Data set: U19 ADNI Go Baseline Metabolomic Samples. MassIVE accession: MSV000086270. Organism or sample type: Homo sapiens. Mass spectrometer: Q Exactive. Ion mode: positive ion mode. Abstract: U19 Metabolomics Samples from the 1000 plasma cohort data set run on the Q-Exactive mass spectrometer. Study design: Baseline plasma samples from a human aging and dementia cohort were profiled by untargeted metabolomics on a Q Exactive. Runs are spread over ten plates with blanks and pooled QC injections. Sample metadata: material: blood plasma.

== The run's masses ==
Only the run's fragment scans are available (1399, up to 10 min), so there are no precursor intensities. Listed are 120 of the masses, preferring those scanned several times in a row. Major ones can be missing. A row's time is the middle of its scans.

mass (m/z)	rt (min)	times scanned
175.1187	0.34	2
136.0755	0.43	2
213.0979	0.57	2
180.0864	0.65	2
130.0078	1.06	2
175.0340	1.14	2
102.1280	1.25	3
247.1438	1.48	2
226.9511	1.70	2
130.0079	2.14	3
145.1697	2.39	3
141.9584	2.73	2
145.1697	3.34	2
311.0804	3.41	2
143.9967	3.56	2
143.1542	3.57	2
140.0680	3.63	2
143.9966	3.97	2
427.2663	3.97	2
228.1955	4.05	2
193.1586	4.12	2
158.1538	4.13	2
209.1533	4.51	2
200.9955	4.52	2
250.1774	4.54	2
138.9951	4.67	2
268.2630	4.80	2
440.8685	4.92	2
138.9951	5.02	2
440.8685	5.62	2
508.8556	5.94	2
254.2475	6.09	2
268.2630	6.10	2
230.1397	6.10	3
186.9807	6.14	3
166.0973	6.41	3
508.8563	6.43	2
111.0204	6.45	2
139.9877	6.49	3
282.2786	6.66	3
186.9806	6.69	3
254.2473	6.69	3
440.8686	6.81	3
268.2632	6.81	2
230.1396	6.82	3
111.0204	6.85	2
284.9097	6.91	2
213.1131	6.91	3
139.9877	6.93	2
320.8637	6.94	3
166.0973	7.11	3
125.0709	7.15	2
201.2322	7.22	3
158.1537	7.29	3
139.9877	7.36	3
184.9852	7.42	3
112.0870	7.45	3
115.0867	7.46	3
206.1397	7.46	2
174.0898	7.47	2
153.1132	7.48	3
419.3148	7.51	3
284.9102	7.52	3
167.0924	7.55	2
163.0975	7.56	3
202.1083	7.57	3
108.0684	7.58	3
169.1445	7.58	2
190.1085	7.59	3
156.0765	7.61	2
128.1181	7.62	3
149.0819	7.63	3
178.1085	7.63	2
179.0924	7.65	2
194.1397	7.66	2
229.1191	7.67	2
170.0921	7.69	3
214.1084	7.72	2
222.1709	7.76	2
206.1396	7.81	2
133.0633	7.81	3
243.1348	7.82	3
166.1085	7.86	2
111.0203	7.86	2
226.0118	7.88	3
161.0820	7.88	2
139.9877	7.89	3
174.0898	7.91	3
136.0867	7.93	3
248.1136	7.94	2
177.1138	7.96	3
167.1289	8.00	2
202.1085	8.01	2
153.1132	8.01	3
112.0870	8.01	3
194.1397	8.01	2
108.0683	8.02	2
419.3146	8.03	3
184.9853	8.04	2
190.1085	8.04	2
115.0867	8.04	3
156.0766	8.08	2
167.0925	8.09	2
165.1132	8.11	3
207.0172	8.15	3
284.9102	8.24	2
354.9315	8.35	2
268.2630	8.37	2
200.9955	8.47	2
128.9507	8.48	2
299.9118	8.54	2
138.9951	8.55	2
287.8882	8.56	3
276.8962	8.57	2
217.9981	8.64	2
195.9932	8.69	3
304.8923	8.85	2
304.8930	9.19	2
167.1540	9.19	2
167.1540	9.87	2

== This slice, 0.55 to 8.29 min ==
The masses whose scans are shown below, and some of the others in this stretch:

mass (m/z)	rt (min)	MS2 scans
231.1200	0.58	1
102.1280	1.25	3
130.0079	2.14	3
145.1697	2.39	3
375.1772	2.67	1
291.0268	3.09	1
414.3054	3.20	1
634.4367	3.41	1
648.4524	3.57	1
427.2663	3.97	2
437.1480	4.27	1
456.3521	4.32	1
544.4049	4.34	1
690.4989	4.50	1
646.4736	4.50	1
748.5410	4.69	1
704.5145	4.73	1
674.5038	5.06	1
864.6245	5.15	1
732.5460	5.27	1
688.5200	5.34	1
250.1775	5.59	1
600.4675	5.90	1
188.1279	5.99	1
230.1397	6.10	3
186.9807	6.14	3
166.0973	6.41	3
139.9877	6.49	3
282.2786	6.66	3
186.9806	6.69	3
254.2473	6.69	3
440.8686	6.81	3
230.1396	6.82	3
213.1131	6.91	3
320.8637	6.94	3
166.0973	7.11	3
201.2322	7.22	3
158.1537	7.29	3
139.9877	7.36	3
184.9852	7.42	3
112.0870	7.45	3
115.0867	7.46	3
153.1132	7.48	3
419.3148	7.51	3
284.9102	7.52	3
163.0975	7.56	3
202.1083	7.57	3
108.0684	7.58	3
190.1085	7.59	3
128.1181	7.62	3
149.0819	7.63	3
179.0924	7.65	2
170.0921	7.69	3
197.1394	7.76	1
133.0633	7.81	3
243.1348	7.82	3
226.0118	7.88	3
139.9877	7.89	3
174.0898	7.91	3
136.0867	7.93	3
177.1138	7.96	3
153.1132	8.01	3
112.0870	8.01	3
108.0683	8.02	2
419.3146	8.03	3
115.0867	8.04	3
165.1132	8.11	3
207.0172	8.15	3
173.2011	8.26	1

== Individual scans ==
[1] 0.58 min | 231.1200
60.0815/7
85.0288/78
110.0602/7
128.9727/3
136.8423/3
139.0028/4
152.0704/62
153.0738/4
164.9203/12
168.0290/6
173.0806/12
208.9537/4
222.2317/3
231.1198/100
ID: By mass alone: 173.0806 C8H13O4+, 110.0602 C6H8NO+.

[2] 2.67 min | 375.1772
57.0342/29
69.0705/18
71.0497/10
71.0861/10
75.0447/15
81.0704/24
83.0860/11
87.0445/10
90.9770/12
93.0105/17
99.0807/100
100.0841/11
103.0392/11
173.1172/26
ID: By mass alone: 173.1172 C9H17O3+, 103.0392 C4H7O3+, 99.0807 C6H11O+, 87.0445 C4H7O2+, 83.0860 C6H11+. Ranked ion formulas (unconfirmed): C14H32O9P+, score 0.28.

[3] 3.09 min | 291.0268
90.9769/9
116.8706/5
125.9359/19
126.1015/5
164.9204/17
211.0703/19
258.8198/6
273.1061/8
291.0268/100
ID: Likely inorganic or metal-containing ion. Confidence 0.80.

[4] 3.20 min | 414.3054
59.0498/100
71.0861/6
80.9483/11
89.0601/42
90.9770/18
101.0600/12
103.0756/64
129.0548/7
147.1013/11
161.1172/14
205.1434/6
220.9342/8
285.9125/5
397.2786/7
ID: Tentatively 1,5-bis[2-[2-(2-methoxyethoxy)ethoxy]ethoxy]pentane, COCCOCCOCCOCCCCCOCCOCCOCCOC or a related isomer (C19H40O8, [M+NH4]+). Confidence 0.51. Likely class: Organooxygen compounds.
Assigned peaks:
m/z 59.0498 C3H7O+
m/z 71.0861 C5H11+
m/z 89.0601 C4H9O2+
m/z 101.0600 C5H9O2+
m/z 103.0756 C5H11O2+
m/z 129.0548 C6H9O3+
m/z 147.1013 C7H15O3+
m/z 161.1172 C8H17O3+
m/z 205.1434 C10H21O4+
m/z 397.2786 C19H41O8+ loss of NH3

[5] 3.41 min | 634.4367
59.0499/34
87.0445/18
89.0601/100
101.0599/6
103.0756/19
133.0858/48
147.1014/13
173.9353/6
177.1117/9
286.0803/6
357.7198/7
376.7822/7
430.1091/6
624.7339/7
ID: Likely formula C29H60O13 ([M+NH4]+, ion C29H64NO13+). Confidence 0.86. Likely class: Organooxygen compounds.
Assigned peaks:
m/z 59.0499 C3H7O+
m/z 87.0445 C4H7O2+
m/z 89.0601 C4H9O2+
m/z 101.0599 C5H9O2+
m/z 103.0756 C5H11O2+
m/z 133.0858 C6H13O3+
m/z 147.1014 C7H15O3+
m/z 177.1117 C8H17O4+
Chance of each structure for C29H60O13 [M+NH4]+:
CCCCOCCOCCOCCOCCOCCOCCOCCOCCOCCOCCOCCOCCOC 0.13
none of these 0.87

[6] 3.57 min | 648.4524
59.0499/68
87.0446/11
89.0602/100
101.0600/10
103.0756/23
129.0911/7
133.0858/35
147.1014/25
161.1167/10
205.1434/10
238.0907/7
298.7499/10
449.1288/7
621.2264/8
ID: Likely formula C30H62O13 ([M+NH4]+, ion C30H66NO13+). Confidence 0.84. Likely class: Organooxygen compounds.
Assigned peaks:
m/z 59.0499 C3H7O+
m/z 87.0446 C4H7O2+
m/z 89.0602 C4H9O2+
m/z 101.0600 C5H9O2+
m/z 103.0756 C5H11O2+
m/z 129.0911 C7H13O2+
m/z 133.0858 C6H13O3+
m/z 147.1014 C7H15O3+
m/z 161.1167 C8H17O3+
m/z 205.1434 C10H21O4+

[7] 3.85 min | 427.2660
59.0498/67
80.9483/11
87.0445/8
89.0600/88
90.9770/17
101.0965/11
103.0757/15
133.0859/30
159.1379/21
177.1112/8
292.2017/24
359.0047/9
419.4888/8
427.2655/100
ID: Likely formula C21H40O7 ([M+Na]+, ion C21H40NaO7+). This ion alone may not settle the call. Confidence 0.91.
Assigned peaks:
m/z 59.0498 C3H7O+
m/z 87.0445 C4H7O2+
m/z 89.0600 C4H9O2+
m/z 101.0965 C6H13O+
m/z 103.0757 C5H11O2+
m/z 133.0859 C6H13O3+
m/z 159.1379 C9H19O2+
m/z 177.1112 C8H17O4+
m/z 427.2655 C21H40NaO7+ precursor

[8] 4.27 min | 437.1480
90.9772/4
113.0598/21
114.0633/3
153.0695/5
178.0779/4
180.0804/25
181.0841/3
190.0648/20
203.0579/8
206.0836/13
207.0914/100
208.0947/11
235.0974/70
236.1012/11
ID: Putatively Losartan carboxylic acid (C22H21ClN6O2, [M+H]+): CCCCc1nc(Cl)c(C(=O)O)n1Cc1ccc(-c2ccccc2-c2nn[nH]n2)cc1. Belongs to Benzenoids / Benzene and substituted derivatives.
Assigned peaks:
m/z 153.0695 C12H9+
m/z 180.0804 C13H10N+
m/z 190.0648 C14H8N+
m/z 203.0579 C8H12ClN2O2+ (*n1c(CCCC)nc(Cl)c1C(=O)O)
m/z 206.0836 C14H10N2+•
m/z 207.0914 C14H11N2+
m/z 235.0974 C14H11N4+ (*Cc1ccc(-c2ccccc2-c2nn[nH]n2)cc1)

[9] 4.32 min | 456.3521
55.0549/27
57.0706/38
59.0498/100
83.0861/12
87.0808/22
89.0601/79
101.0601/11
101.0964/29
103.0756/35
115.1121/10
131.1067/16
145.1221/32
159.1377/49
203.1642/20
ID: Likely formula C22H46O8 ([M+NH4]+, ion C22H50NO8+). Confidence 0.96. Likely class: Organooxygen compounds.
Assigned peaks:
m/z 55.0549 C4H7+
m/z 57.0706 C4H9+
m/z 59.0498 C3H7O+
m/z 83.0861 C6H11+
m/z 87.0808 C5H11O+
m/z 89.0601 C4H9O2+
m/z 101.0601 C5H9O2+
m/z 101.0964 C6H13O+
m/z 103.0756 C5H11O2+
m/z 115.1121 C7H15O+
m/z 131.1067 C7H15O2+
m/z 145.1221 C8H17O2+
m/z 159.1377 C9H19O2+
m/z 203.1642 C11H23O3+

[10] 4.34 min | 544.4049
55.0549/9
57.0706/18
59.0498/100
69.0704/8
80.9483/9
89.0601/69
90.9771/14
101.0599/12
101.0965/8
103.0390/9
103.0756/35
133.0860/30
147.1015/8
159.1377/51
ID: Best ion formula, uncertain: C26H58NO10+. This spectrum alone may not be enough to confirm it. Confidence 0.71.
Assigned peaks:
m/z 55.0549 C4H7+
m/z 57.0706 C4H9+
m/z 59.0498 C3H7O+
m/z 69.0704 C5H9+
m/z 89.0601 C4H9O2+
m/z 101.0599 C5H9O2+
m/z 101.0965 C6H13O+
m/z 103.0390 C4H7O3+
m/z 103.0756 C5H11O2+
m/z 133.0860 C6H13O3+
m/z 147.1015 C7H15O3+
m/z 159.1377 C9H19O2+

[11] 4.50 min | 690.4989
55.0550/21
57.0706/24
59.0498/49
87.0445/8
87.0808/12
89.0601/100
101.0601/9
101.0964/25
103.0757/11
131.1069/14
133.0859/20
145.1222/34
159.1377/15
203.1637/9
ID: Likely formula C33H68O13 ([M+NH4]+, ion C33H72NO13+). Confidence 0.97. Likely class: Organooxygen compounds.
Assigned peaks:
m/z 55.0550 C4H7+
m/z 57.0706 C4H9+
m/z 59.0498 C3H7O+
m/z 87.0445 C4H7O2+
m/z 87.0808 C5H11O+
m/z 89.0601 C4H9O2+
m/z 101.0601 C5H9O2+
m/z 101.0964 C6H13O+
m/z 103.0757 C5H11O2+
m/z 131.1069 C7H15O2+
m/z 133.0859 C6H13O3+
m/z 145.1222 C8H17O2+
m/z 159.1377 C9H19O2+
m/z 203.1637 C11H23O3+

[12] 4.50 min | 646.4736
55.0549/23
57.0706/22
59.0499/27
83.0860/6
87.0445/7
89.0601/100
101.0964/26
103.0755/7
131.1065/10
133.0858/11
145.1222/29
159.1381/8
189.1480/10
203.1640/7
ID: Likely formula C31H64O12 ([M+NH4]+, ion C31H68NO12+). Confidence 0.98. Likely class: Organooxygen compounds.
Assigned peaks:
m/z 55.0549 C4H7+
m/z 57.0706 C4H9+
m/z 59.0499 C3H7O+
m/z 83.0860 C6H11+
m/z 87.0445 C4H7O2+
m/z 89.0601 C4H9O2+
m/z 101.0964 C6H13O+
m/z 103.0755 C5H11O2+
m/z 131.1065 C7H15O2+
m/z 133.0858 C6H13O3+
m/z 145.1222 C8H17O2+
m/z 159.1381 C9H19O2+
m/z 189.1480 C10H21O3+
m/z 203.1640 C11H23O3+

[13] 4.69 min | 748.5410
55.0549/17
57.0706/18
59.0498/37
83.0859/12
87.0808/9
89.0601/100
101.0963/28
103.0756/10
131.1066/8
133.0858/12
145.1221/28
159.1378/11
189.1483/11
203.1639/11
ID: Likely formula C36H74O14 ([M+NH4]+, ion C36H78NO14+). Confidence 0.93. Likely class: Organooxygen compounds.
Assigned peaks:
m/z 55.0549 C4H7+
m/z 57.0706 C4H9+
m/z 59.0498 C3H7O+
m/z 83.0859 C6H11+
m/z 87.0808 C5H11O+
m/z 89.0601 C4H9O2+
m/z 101.0963 C6H13O+
m/z 103.0756 C5H11O2+
m/z 131.1066 C7H15O2+
m/z 133.0858 C6H13O3+
m/z 145.1221 C8H17O2+
m/z 159.1378 C9H19O2+
m/z 189.1483 C10H21O3+
m/z 203.1639 C11H23O3+

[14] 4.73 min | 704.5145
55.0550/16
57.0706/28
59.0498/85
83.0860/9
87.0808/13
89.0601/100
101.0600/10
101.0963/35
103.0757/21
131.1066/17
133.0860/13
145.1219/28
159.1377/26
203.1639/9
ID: Likely formula C34H70O13 ([M+NH4]+, ion C34H74NO13+). Confidence 0.95. Likely class: Organooxygen compounds.
Assigned peaks:
m/z 55.0550 C4H7+
m/z 57.0706 C4H9+
m/z 59.0498 C3H7O+
m/z 83.0860 C6H11+
m/z 87.0808 C5H11O+
m/z 89.0601 C4H9O2+
m/z 101.0600 C5H9O2+
m/z 101.0963 C6H13O+
m/z 103.0757 C5H11O2+
m/z 131.1066 C7H15O2+
m/z 133.0860 C6H13O3+
m/z 145.1219 C8H17O2+
m/z 159.1377 C9H19O2+
m/z 203.1639 C11H23O3+

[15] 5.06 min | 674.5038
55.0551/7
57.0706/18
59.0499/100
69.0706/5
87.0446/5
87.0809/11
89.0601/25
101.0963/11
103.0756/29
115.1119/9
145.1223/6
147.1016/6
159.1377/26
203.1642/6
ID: Likely formula C33H68O12 ([M+NH4]+, ion C33H72NO12+). Confidence 0.92. Likely class: Organooxygen compounds.
Assigned peaks:
m/z 55.0551 C4H7+
m/z 57.0706 C4H9+
m/z 59.0499 C3H7O+
m/z 69.0706 C5H9+
m/z 87.0446 C4H7O2+
m/z 87.0809 C5H11O+
m/z 89.0601 C4H9O2+
m/z 101.0963 C6H13O+
m/z 103.0756 C5H11O2+
m/z 115.1119 C7H15O+
m/z 145.1223 C8H17O2+
m/z 147.1016 C7H15O3+
m/z 159.1377 C9H19O2+
m/z 203.1642 C11H23O3+

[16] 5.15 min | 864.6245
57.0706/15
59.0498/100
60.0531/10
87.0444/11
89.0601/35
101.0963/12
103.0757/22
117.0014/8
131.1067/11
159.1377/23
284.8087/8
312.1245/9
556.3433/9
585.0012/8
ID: Best ion formula, uncertain: C42H90NO16+. Confidence 0.59.
Assigned peaks:
m/z 57.0706 C4H9+
m/z 59.0498 C3H7O+
m/z 87.0444 C4H7O2+
m/z 89.0601 C4H9O2+
m/z 101.0963 C6H13O+
m/z 103.0757 C5H11O2+
m/z 131.1067 C7H15O2+
m/z 159.1377 C9H19O2+

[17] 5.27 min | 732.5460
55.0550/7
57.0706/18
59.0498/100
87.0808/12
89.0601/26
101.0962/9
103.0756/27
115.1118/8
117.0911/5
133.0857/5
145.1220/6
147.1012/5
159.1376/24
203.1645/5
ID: Likely formula C36H74O13 ([M+NH4]+, ion C36H78NO13+). Confidence 0.93.
Assigned peaks:
m/z 55.0550 C4H7+
m/z 57.0706 C4H9+
m/z 59.0498 C3H7O+
m/z 87.0808 C5H11O+
m/z 89.0601 C4H9O2+
m/z 101.0962 C6H13O+
m/z 103.0756 C5H11O2+
m/z 115.1118 C7H15O+
m/z 117.0911 C6H13O2+
m/z 133.0857 C6H13O3+
m/z 145.1220 C8H17O2+
m/z 147.1012 C7H15O3+
m/z 159.1376 C9H19O2+
m/z 203.1645 C11H23O3+

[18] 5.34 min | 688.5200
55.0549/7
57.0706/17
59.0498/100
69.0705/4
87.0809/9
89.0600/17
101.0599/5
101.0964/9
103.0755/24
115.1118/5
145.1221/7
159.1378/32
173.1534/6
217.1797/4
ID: Likely formula C34H70O12 ([M+NH4]+, ion C34H74NO12+). Confidence 0.90. Likely class: Organooxygen compounds.
Assigned peaks:
m/z 55.0549 C4H7+
m/z 57.0706 C4H9+
m/z 59.0498 C3H7O+
m/z 87.0809 C5H11O+
m/z 89.0600 C4H9O2+
m/z 101.0599 C5H9O2+
m/z 101.0964 C6H13O+
m/z 103.0755 C5H11O2+
m/z 115.1118 C7H15O+
m/z 145.1221 C8H17O2+
m/z 159.1378 C9H19O2+
m/z 173.1534 C10H21O2+
m/z 217.1797 C12H25O3+

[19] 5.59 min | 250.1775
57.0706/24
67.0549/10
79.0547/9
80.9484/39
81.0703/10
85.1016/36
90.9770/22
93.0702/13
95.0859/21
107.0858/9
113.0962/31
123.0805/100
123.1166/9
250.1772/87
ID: The ion is C13H25NNaO2+. This ion alone may not settle the call. Confidence 0.98.
Assigned peaks:
m/z 57.0706 C4H9+
m/z 67.0549 C5H7+
m/z 79.0547 C6H7+
m/z 81.0703 C6H9+
m/z 85.1016 C6H13+
m/z 93.0702 C7H9+
m/z 95.0859 C7H11+
m/z 107.0858 C8H11+
m/z 113.0962 C7H13O+
m/z 123.0805 C8H11O+
m/z 123.1166 C9H15+
m/z 250.1772 C13H25NNaO2+ precursor

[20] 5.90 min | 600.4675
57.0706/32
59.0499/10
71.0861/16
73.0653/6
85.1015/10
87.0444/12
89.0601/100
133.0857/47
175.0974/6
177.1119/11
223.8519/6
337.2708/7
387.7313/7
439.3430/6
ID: Polidocanol, CCCCCCCCCCCCOCCOCCOCCOCCOCCOCCOCCOCCOCCO or a close isomer (C30H62O10, [M+NH4]+). Confidence 0.91. Likely class: Organooxygen compounds.
Assigned peaks:
m/z 57.0706 C4H9+
m/z 59.0499 C3H7O+
m/z 71.0861 C5H11+
m/z 73.0653 C4H9O+
m/z 85.1015 C6H13+
m/z 87.0444 C4H7O2+
m/z 89.0601 C4H9O2+
m/z 133.0857 C6H13O3+
m/z 175.0974 C8H15O4+
m/z 177.1119 C8H17O4+

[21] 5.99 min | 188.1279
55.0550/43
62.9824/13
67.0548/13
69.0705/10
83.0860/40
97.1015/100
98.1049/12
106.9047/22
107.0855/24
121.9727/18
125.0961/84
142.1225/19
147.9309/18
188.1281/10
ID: Likely formula C9H17NO3 ([M+H]+, ion C9H18NO3+). Confidence 0.89.
Assigned peaks:
m/z 55.0550 C4H7+
m/z 67.0548 C5H7+
m/z 69.0705 C5H9+
m/z 83.0860 C6H11+
m/z 97.1015 C7H13+ loss of C2H5NO3
m/z 107.0855 C8H11+
m/z 125.0961 C8H13O+ loss of CH5NO2
m/z 142.1225 C8H16NO+ loss of CH2O2
m/z 188.1281 C9H18NO3+ precursor

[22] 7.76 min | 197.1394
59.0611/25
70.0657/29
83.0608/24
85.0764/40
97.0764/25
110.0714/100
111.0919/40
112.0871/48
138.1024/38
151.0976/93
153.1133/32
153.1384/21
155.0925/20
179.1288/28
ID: The ion is C9H17N4O+. This ion alone may not settle the call. Confidence 0.97.
Assigned peaks:
m/z 59.0611 C2H7N2+
m/z 70.0657 C4H8N+
m/z 83.0608 C4H7N2+
m/z 85.0764 C4H9N2+
m/z 97.0764 C5H9N2+
m/z 110.0714 C5H8N3+ loss of C4H9NO
m/z 111.0919 C6H11N2+ loss of C3H6N2O
m/z 112.0871 C5H10N3+ loss of C4H7NO
m/z 138.1024 C7H12N3+ loss of C2H5NO
m/z 151.0976 C7H11N4+ loss of C2H6O
m/z 153.1133 C7H13N4+ loss of C2H4O
m/z 155.0925 C6H11N4O+ loss of C3H6
m/z 179.1288 C9H15N4+ loss of H2O

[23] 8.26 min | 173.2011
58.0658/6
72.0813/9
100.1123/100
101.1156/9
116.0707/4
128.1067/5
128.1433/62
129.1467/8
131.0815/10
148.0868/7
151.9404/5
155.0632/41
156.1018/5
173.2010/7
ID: Likely formula C10H24N2 ([M+H]+, ion C10H25N2+). Confidence 0.95. Likely class: Organonitrogen compounds.
Assigned peaks:
m/z 58.0658 C3H8N+
m/z 72.0813 C4H10N+
m/z 100.1123 C6H14N+ loss of C4H11N
m/z 128.1433 C8H18N+ loss of C2H7N
m/z 173.2010 C10H25N2+ precursor

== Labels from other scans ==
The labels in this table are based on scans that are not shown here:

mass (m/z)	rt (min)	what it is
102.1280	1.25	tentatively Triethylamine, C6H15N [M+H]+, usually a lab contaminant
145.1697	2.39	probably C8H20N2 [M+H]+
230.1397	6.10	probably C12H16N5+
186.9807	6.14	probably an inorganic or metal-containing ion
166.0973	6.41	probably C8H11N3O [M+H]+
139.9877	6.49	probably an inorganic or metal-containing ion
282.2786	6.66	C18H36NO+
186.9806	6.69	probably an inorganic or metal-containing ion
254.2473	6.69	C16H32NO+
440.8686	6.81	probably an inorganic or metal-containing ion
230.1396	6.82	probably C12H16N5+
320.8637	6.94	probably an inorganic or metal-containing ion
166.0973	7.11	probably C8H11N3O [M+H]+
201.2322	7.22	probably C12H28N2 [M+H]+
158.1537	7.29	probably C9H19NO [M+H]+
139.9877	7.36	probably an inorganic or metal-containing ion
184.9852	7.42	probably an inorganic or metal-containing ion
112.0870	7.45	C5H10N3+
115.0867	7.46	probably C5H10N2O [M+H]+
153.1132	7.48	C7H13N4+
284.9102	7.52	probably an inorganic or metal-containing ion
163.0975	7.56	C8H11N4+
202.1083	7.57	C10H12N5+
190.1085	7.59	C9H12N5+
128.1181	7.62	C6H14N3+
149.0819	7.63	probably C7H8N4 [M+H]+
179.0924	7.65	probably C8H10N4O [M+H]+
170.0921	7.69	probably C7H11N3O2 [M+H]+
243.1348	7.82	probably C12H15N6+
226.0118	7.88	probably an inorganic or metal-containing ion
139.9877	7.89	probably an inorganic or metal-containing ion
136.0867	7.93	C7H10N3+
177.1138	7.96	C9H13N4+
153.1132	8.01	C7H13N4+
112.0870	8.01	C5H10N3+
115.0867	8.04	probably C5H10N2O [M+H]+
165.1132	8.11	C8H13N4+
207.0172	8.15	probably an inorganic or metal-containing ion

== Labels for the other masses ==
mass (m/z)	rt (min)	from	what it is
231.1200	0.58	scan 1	unlabelled
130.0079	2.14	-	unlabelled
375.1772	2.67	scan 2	unlabelled
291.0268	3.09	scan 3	probably an inorganic or metal-containing ion
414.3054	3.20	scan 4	tentatively 1,5-bis[2-[2-(2-methoxyethoxy)ethoxy]ethoxy]pentane or an isomer, C19H40O8 [M+NH4]+, usually a lab contaminant
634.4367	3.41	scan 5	probably C29H60O13 [M+NH4]+, in a PEG-type series, so probably a contaminant
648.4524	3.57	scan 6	probably C30H62O13 [M+NH4]+
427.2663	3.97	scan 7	probably C21H40O7 [M+Na]+
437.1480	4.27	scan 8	putatively Losartan carboxylic acid, C22H21ClN6O2 [M+H]+
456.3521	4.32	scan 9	probably C22H46O8 [M+NH4]+
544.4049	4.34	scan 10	tentatively C26H58NO10+
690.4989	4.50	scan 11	probably C33H68O13 [M+NH4]+
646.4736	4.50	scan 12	probably C31H64O12 [M+NH4]+
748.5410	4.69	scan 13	probably C36H74O14 [M+NH4]+
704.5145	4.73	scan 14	probably C34H70O13 [M+NH4]+
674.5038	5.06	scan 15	probably C33H68O12 [M+NH4]+, in a PEG-type series, so probably a contaminant
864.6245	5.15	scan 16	tentatively C42H90NO16+
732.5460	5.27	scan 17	probably C36H74O13 [M+NH4]+
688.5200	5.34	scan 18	probably C34H70O12 [M+NH4]+
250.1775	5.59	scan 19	probably C13H25NNaO2+
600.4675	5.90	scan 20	Polidocanol or an isomer, C30H62O10 [M+NH4]+, usually a lab contaminant
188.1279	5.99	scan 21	probably C9H17NO3 [M+H]+
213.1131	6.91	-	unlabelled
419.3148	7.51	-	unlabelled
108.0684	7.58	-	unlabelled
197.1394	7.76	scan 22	probably C9H17N4O+
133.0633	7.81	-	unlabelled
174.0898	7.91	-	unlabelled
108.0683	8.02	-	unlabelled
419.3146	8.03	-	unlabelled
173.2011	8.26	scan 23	probably C10H24N2 [M+H]+